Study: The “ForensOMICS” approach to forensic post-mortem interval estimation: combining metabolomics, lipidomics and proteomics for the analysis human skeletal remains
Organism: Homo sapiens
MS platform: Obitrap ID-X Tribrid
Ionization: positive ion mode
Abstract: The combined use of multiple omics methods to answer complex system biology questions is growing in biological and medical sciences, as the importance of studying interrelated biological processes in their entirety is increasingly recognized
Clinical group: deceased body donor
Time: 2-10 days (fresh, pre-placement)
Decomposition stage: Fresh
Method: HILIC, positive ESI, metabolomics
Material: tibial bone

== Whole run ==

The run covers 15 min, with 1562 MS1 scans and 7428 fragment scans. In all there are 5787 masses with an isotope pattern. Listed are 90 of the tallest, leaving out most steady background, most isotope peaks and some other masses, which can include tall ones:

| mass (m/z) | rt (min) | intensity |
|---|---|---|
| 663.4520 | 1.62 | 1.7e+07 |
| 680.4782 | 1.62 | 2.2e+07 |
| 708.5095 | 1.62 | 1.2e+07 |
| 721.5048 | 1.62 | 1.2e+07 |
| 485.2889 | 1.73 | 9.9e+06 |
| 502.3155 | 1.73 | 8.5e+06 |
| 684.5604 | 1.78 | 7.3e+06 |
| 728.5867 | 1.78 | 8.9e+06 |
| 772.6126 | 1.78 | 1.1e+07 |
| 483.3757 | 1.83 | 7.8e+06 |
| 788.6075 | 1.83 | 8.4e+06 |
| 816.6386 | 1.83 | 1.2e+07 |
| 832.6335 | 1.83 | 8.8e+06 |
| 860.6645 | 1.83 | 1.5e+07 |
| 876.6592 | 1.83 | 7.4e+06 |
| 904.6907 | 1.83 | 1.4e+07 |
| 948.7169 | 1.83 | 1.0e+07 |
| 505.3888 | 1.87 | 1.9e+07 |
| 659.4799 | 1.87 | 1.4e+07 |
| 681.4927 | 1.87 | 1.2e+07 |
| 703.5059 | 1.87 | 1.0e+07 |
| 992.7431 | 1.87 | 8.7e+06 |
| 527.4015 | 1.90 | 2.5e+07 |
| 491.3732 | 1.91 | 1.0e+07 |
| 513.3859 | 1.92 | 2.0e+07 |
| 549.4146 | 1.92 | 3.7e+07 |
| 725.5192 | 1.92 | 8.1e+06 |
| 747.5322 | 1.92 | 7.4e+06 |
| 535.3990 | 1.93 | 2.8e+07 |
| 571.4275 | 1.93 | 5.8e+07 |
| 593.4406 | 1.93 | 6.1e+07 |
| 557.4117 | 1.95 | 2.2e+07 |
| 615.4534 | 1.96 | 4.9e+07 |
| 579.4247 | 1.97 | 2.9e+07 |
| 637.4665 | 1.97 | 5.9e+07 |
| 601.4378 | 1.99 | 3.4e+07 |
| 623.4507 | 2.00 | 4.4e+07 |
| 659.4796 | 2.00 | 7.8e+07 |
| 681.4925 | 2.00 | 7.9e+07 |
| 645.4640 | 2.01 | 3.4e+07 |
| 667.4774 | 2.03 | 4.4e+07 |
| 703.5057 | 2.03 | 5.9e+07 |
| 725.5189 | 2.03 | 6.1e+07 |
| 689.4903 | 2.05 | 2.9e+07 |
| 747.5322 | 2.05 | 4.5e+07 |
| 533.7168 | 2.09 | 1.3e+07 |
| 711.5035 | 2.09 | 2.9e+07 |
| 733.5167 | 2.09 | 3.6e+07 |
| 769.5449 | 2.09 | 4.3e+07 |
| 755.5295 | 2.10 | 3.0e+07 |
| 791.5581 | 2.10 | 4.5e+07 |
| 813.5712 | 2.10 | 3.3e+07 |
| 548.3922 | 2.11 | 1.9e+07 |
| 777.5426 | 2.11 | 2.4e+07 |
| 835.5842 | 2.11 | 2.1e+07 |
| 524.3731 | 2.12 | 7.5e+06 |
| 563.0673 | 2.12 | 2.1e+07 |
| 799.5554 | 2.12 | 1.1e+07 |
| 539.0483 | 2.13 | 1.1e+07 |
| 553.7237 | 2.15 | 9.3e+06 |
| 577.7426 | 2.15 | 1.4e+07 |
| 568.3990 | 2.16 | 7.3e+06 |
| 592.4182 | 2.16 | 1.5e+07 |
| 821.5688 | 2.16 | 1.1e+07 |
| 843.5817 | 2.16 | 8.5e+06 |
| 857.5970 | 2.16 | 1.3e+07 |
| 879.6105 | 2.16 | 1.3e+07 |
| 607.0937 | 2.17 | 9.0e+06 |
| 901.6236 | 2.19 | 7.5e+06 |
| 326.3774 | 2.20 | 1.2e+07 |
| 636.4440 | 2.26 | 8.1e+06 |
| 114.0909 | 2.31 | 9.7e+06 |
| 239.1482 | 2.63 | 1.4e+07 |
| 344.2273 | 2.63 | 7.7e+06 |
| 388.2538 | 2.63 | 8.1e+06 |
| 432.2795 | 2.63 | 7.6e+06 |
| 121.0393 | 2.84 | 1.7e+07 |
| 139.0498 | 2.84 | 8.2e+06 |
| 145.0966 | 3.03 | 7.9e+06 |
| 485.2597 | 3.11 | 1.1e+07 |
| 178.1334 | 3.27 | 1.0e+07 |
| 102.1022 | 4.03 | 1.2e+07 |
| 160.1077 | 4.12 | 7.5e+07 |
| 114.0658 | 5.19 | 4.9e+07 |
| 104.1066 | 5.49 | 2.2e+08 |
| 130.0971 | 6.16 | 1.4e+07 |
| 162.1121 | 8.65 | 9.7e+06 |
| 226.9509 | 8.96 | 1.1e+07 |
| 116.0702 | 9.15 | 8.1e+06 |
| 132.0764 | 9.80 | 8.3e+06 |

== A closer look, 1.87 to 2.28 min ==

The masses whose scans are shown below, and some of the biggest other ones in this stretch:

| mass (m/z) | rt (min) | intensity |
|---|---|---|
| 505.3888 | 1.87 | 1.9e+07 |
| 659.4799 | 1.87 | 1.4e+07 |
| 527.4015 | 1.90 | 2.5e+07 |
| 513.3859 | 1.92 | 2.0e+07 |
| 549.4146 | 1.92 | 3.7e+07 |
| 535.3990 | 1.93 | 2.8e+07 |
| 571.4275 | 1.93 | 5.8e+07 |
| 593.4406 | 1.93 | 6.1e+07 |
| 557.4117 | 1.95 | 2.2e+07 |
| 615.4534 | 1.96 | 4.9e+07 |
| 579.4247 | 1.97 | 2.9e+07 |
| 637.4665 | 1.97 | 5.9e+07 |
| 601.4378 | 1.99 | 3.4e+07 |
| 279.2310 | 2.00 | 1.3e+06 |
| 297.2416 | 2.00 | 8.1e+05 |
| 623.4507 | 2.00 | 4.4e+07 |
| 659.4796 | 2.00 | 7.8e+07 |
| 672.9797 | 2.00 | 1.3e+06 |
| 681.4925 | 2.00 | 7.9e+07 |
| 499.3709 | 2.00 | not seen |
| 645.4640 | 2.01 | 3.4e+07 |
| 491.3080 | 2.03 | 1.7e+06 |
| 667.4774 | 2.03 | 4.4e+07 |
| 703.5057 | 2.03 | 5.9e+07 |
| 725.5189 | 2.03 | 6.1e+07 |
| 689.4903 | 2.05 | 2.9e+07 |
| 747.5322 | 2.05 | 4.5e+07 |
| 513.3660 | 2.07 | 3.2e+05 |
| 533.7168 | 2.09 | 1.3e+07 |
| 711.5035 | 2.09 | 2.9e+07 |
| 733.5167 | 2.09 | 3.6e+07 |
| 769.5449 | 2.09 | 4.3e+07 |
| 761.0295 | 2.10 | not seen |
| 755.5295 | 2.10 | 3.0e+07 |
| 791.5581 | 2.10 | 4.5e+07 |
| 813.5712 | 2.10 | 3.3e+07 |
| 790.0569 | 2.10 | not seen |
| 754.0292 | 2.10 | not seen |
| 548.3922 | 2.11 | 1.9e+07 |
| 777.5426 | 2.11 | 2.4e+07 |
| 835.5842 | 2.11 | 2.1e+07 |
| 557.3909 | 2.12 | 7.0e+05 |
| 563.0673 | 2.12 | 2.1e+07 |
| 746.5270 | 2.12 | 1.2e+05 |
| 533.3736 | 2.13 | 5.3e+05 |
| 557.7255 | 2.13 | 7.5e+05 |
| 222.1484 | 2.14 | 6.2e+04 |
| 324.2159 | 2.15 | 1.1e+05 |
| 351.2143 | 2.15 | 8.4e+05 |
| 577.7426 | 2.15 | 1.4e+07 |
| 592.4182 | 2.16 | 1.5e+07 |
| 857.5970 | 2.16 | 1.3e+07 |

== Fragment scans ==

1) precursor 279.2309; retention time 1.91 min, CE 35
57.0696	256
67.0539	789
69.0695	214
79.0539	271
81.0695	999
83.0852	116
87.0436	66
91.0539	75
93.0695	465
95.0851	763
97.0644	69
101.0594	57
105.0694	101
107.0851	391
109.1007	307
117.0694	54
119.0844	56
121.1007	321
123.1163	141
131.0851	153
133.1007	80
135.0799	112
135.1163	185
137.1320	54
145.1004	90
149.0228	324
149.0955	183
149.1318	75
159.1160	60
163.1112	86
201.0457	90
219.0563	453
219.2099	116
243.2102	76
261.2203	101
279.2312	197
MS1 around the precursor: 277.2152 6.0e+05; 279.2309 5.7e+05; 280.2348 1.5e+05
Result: Composition C18H31O2+; not identified further. Estimated probability 1.00. Class: Fatty Acyls.
Annotated peaks:
- 279.2312 C18H31O2+ (precursor)
- 261.2203 C18H29O+ (loss of H2O)
- 243.2102 C18H27+ (loss of 2 H2O)
- 219.2099 C16H27+ (loss of C2H4O2)
- 163.1112 C11H15O+
- 149.1318 C11H17+
- 149.0955 C10H13O+
- 145.1004 C11H13+
- 137.1320 C10H17+
- 135.1163 C10H15+
- 135.0799 C9H11O+
- 133.1007 C10H13+
- 131.0851 C10H11+
- 123.1163 C9H15+
- 121.1007 C9H13+
- 119.0844 C9H11+
- 117.0694 C9H9+
- 109.1007 C8H13+
- 107.0851 C8H11+
- 105.0694 C8H9+
- 101.0594 C5H9O2+
- 97.0644 C6H9O+
- 95.0851 C7H11+
- 93.0695 C7H9+
- 91.0539 C7H7+
- 87.0436 C4H7O2+
- 83.0852 C6H11+
- 81.0695 C6H9+
- 79.0539 C6H7+
- 69.0695 C5H9+
- 67.0539 C5H7+
- 57.0696 C4H9+

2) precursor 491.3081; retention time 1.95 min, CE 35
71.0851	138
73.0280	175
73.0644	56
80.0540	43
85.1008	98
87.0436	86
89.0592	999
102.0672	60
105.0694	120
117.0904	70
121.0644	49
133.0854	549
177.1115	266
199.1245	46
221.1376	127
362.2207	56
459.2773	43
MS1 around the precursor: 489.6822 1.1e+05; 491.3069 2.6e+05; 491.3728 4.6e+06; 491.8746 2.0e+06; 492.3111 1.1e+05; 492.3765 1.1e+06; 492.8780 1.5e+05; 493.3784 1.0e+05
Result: Likely multiply charged ion. This ion alone may not settle the call. Estimated probability 0.90. The spectrum may be mixed.

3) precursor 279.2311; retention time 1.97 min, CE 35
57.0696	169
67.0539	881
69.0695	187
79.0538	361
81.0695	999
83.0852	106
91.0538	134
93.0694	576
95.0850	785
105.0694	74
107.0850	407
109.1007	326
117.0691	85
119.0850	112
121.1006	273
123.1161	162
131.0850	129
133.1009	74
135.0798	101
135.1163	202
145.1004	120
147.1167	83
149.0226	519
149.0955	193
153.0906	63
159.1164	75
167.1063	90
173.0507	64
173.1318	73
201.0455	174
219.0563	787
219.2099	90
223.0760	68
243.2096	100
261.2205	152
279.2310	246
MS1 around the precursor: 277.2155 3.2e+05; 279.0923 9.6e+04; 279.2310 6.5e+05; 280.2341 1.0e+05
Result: Composition C18H31O2+; not identified further. Estimated probability 1.00.
Annotated peaks:
- 279.2310 C18H31O2+ (precursor)
- 261.2205 C18H29O+ (loss of H2O)
- 243.2096 C18H27+ (loss of 2 H2O)
- 219.2099 C16H27+ (loss of C2H4O2)
- 167.1063 C10H15O2+
- 153.0906 C9H13O2+
- 149.0955 C10H13O+
- 147.1167 C11H15+
- 145.1004 C11H13+
- 135.1163 C10H15+
- 135.0798 C9H11O+
- 133.1009 C10H13+
- 131.0850 C10H11+
- 123.1161 C9H15+
- 121.1006 C9H13+
- 119.0850 C9H11+
- 117.0691 C9H9+
- 109.1007 C8H13+
- 107.0850 C8H11+
- 105.0694 C8H9+
- 95.0850 C7H11+
- 93.0694 C7H9+
- 91.0538 C7H7+
- 83.0852 C6H11+
- 81.0695 C6H9+
- 79.0538 C6H7+
- 69.0695 C5H9+
- 67.0539 C5H7+
- 57.0696 C4H9+

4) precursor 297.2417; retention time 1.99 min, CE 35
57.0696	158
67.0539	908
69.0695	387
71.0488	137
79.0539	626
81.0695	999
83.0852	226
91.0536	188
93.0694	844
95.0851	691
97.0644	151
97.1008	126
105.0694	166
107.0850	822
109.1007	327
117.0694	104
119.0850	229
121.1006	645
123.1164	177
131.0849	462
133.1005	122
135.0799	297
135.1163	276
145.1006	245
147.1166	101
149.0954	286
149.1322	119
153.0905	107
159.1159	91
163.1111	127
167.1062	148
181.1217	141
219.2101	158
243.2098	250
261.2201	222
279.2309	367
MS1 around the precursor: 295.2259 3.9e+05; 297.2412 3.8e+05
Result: Tentatively the lipid FA 18:2;O (C18H32O3, [M+H]+). Estimated probability 0.54.
Annotated peaks:
- 279.2309 C18H31O2+ (loss of H2O)
- 261.2201 C18H29O+ (loss of 2 H2O)
- 243.2098 C18H27+ (loss of 3 H2O)
- 219.2101 C16H27+ (loss of C2H6O3)
- 181.1217 C11H17O2+
- 167.1062 C10H15O2+
- 163.1111 C11H15O+
- 159.1159 C12H15+
- 153.0905 C9H13O2+
- 149.1322 C11H17+
- 149.0954 C10H13O+
- 147.1166 C11H15+
- 145.1006 C11H13+
- 135.1163 C10H15+
- 135.0799 C9H11O+
- 133.1005 C10H13+
- 131.0849 C10H11+
- 123.1164 C9H15+
- 121.1006 C9H13+
- 119.0850 C9H11+
- 117.0694 C9H9+
- 109.1007 C8H13+
- 107.0850 C8H11+
- 105.0694 C8H9+
- 97.1008 C7H13+
- 97.0644 C6H9O+
- 95.0851 C7H11+
- 93.0694 C7H9+
- 91.0536 C7H7+
- 83.0852 C6H11+
- 81.0695 C6H9+
- 79.0539 C6H7+
- 71.0488 C4H7O+
- 69.0695 C5H9+
- 67.0539 C5H7+
- 57.0696 C4H9+

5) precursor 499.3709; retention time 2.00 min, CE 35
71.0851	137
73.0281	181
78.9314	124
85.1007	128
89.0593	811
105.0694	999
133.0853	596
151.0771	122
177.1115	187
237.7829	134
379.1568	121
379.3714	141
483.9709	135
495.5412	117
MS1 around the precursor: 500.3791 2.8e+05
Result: No confident formula. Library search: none.

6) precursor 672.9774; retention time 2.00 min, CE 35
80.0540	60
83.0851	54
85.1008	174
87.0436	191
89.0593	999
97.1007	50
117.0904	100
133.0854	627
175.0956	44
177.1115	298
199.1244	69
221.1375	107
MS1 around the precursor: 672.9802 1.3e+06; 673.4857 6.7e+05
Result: No confident formula. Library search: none.

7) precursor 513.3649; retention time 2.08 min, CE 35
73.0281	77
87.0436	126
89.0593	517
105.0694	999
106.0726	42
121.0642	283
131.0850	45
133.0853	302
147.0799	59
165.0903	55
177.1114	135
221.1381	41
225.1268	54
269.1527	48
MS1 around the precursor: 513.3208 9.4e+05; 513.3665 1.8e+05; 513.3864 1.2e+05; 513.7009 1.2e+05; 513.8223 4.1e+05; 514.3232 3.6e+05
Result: Tentative formulas, best first: C24H54N2O7P+, score 0.13. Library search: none. The spectrum may be mixed.

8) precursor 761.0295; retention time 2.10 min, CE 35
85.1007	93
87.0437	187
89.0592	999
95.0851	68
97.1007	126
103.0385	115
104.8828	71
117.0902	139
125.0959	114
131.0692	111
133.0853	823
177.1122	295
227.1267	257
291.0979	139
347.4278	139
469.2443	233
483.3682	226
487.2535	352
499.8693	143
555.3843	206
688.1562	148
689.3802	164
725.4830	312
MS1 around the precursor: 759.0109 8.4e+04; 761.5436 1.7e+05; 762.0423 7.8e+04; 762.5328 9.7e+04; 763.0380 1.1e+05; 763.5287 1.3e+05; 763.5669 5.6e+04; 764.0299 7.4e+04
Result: No confident formula. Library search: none.

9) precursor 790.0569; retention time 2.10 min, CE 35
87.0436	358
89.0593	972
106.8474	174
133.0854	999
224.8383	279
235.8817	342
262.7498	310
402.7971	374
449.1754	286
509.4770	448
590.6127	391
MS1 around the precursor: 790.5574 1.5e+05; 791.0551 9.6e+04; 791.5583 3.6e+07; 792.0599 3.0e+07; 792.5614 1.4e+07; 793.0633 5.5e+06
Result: No confident formula. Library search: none.

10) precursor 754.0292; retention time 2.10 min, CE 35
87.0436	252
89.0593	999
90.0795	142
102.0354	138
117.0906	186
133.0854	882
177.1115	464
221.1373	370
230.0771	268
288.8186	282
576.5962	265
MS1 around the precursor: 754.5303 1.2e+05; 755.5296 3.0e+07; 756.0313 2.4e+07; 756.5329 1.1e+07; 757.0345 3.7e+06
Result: No confident formula. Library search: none.

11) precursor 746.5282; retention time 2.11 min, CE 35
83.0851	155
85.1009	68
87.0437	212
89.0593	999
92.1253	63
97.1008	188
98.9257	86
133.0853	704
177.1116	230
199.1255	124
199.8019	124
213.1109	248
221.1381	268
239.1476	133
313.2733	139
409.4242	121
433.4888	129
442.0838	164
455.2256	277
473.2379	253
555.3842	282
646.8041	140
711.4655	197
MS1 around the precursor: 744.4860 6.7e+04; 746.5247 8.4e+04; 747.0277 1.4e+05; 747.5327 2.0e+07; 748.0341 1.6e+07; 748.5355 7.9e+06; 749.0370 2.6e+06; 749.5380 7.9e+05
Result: No confident formula. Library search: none. The spectrum may be mixed.

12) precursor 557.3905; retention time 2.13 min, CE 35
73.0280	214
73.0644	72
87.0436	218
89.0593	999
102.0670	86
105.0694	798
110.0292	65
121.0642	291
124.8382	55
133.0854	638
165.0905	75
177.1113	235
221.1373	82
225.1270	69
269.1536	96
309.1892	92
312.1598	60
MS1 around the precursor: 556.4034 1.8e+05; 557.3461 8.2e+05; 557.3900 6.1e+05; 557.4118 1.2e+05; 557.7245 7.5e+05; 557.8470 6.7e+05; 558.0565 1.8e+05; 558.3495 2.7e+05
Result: Likely multiply charged ion. This ion alone may not settle the call. Estimated probability 0.90. The spectrum may be mixed.

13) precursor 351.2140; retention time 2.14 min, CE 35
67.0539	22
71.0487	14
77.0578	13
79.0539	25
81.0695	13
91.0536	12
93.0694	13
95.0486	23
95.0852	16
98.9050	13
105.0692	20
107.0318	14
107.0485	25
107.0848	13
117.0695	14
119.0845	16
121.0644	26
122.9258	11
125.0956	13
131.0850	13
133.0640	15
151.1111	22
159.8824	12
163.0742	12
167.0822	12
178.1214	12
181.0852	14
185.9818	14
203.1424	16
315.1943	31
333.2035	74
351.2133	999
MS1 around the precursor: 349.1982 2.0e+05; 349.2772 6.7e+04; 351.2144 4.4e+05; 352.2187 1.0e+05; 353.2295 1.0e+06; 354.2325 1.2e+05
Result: Ion formula probably C18H32NaO5+. This ion alone may not settle the call. Estimated probability 0.55.
Annotated peaks:
- 351.2133 C18H32NaO5+ (precursor)
- 181.0852 C10H13O3+
- 163.0742 C10H11O2+
- 151.1111 C10H15O+
- 133.0640 C9H9O+
- 131.0850 C10H11+
- 125.0956 C8H13O+
- 121.0644 C8H9O+
- 119.0845 C9H11+
- 117.0695 C9H9+
- 107.0848 C8H11+
- 107.0485 C7H7O+
- 105.0692 C8H9+
- 95.0852 C7H11+
- 95.0486 C6H7O+
- 93.0694 C7H9+
- 91.0536 C7H7+
- 81.0695 C6H9+
- 79.0539 C6H7+
- 71.0487 C4H7O+
- 67.0539 C5H7+

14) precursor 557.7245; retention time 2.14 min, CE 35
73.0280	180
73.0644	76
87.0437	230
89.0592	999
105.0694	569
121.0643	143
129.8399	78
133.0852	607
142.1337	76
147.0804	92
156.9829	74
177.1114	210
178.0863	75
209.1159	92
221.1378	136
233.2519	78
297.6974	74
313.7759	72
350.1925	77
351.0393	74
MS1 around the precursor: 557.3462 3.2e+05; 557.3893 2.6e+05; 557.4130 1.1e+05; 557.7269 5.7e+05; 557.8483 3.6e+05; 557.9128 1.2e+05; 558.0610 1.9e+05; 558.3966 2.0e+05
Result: No confident formula. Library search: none. The spectrum may be mixed.

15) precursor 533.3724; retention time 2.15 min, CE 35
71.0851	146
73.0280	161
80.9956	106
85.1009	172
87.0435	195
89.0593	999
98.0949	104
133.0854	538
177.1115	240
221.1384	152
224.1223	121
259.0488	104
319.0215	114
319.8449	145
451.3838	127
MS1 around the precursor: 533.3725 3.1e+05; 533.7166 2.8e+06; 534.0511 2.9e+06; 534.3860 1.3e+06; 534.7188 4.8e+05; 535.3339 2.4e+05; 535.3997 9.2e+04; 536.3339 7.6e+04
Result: No confident formula. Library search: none. The spectrum may be mixed.

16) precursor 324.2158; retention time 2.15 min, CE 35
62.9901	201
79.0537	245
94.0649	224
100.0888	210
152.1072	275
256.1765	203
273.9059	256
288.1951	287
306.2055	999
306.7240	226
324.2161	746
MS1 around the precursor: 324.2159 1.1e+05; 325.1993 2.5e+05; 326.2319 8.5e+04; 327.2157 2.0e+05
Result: Ion formula probably C18H30NO4+. Estimated probability 0.87.
Annotated peaks:
- 324.2161 C18H30NO4+ (precursor)
- 306.2055 C18H28NO3+ (loss of H2O)
- 288.1951 C18H26NO2+ (loss of 2 H2O)
- 152.1072 C9H14NO+
- 94.0649 C6H8N+
- 79.0537 C6H7+
Candidates for C18H29NO4 [M+H]+, with the chance of each:
- CC1(O)C(O)C(O)C(CO)N1CCCCCCc1ccccc1, p=0.14
- CCCC1(CO)CCN(CCOc2ccccc2OC)CC1O, p=0.05
- something else, p=0.81

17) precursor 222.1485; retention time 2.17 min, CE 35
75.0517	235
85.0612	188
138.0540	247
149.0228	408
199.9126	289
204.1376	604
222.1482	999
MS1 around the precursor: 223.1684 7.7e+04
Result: Ion formula probably C13H20NO2+.

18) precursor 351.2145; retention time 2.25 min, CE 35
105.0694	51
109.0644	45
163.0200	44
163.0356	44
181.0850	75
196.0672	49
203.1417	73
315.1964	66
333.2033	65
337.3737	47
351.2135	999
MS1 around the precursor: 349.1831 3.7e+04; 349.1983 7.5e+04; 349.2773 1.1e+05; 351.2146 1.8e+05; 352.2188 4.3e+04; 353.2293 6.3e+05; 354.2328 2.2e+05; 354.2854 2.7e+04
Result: Ion formula probably C20H31O5+. A better scan would help confirm this.

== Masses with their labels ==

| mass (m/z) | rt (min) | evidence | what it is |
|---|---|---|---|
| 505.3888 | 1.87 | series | probably a PEG-type polymer or detergent, one of a series 44.026 Da apart in neutral mass |
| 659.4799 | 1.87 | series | probably a PEG-type polymer or detergent, one of a series 44.026 Da apart in neutral mass |
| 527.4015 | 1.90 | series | probably a PEG-type polymer or detergent, one of a series 44.026 Da apart in neutral mass |
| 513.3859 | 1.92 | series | probably a PEG-type polymer or detergent, one of a series 44.026 Da apart in neutral mass |
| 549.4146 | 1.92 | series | probably a PEG-type polymer or detergent, one of a series 44.026 Da apart in neutral mass |
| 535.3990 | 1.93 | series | probably a PEG-type polymer or detergent, one of a series 44.026 Da apart in neutral mass |
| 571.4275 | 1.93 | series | probably a PEG-type polymer or detergent, one of a series 44.026 Da apart in neutral mass |
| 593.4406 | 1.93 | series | probably a PEG-type polymer or detergent, one of a series 44.026 Da apart in neutral mass |
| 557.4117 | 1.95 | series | probably a PEG-type polymer or detergent, one of a series 44.026 Da apart in neutral mass |
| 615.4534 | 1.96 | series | probably a PEG-type polymer or detergent, one of a series 44.026 Da apart in neutral mass |
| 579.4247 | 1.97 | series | probably a PEG-type polymer or detergent, one of a series 44.026 Da apart in neutral mass |
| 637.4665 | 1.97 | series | probably a PEG-type polymer or detergent, one of a series 44.026 Da apart in neutral mass |
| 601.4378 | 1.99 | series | probably a PEG-type polymer or detergent, one of a series 44.026 Da apart in neutral mass |
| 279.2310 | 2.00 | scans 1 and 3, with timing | probably [M+H-H2O]+ of the molecule that gives 297.2416 (tentatively FA 18:2;O) |
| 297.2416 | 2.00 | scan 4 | tentatively FA 18:2;O, C18H32O3 [M+H]+ |
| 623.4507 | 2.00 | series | probably a PEG-type polymer or detergent, one of a series 44.026 Da apart in neutral mass |
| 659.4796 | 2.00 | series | probably a PEG-type polymer or detergent, one of a series 44.026 Da apart in neutral mass |
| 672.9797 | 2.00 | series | probably a PEG-type polymer or detergent, one of a series 44.026 Da apart in neutral mass |
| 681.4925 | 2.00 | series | probably a PEG-type polymer or detergent, one of a series 44.026 Da apart in neutral mass |
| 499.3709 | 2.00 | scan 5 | unlabelled |
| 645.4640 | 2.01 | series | probably a PEG-type polymer or detergent, one of a series 44.026 Da apart in neutral mass |
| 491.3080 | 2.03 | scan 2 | probably a multiply charged ion, in a PEG-type series, so probably a contaminant |
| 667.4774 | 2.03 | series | probably a PEG-type polymer or detergent, one of a series 44.026 Da apart in neutral mass |
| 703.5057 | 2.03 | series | probably a PEG-type polymer or detergent, one of a series 44.026 Da apart in neutral mass |
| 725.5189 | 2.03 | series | probably a PEG-type polymer or detergent, one of a series 44.026 Da apart in neutral mass |
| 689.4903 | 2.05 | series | probably a PEG-type polymer or detergent, one of a series 44.026 Da apart in neutral mass |
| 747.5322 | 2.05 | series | probably a PEG-type polymer or detergent, one of a series 44.026 Da apart in neutral mass |
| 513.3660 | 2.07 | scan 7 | unlabelled |
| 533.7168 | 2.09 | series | probably a PEG-type polymer or detergent, one of a series 44.026 Da apart in neutral mass |
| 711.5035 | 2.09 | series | probably a PEG-type polymer or detergent, one of a series 44.026 Da apart in neutral mass |
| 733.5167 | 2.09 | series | probably a PEG-type polymer or detergent, one of a series 44.026 Da apart in neutral mass |
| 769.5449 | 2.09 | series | probably a PEG-type polymer or detergent, one of a series 44.026 Da apart in neutral mass |
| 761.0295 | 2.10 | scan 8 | unlabelled |
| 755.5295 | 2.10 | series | probably a PEG-type polymer or detergent, one of a series 44.026 Da apart in neutral mass |
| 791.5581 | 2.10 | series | probably a PEG-type polymer or detergent, one of a series 44.026 Da apart in neutral mass |
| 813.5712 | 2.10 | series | probably a PEG-type polymer or detergent, one of a series 44.026 Da apart in neutral mass |
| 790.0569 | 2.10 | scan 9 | unlabelled |
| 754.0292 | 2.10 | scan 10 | unlabelled |
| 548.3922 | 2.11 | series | probably a PEG-type polymer or detergent, one of a series 44.026 Da apart in neutral mass |
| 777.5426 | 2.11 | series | probably a PEG-type polymer or detergent, one of a series 44.026 Da apart in neutral mass |
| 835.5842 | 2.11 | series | probably a PEG-type polymer or detergent, one of a series 44.026 Da apart in neutral mass |
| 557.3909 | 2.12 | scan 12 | probably a multiply charged ion |
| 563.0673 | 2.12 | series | probably a PEG-type polymer or detergent, one of a series 44.026 Da apart in neutral mass |
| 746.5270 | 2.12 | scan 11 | unlabelled |
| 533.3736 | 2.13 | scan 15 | unlabelled |
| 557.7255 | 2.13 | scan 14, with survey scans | probably an isotope peak of 557.3909 |
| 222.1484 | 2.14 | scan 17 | tentatively C13H20NO2+ |
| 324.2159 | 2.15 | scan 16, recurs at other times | tentatively C18H30NO4+ (perhaps background, or a peak's tail) |
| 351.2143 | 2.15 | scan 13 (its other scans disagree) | tentatively C18H32NaO5+ |
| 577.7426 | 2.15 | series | probably a PEG-type polymer or detergent, one of a series 44.026 Da apart in neutral mass |
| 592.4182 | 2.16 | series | probably a PEG-type polymer or detergent, one of a series 44.026 Da apart in neutral mass |
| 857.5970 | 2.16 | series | probably a PEG-type polymer or detergent, one of a series 44.026 Da apart in neutral mass |

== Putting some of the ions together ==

- At 2.00 min, 2 masses probably come from one molecule, tentatively FA 18:2;O (C18H32O3): 297.2416 [M+H]+ and 279.2310 [M+H-H2O]+.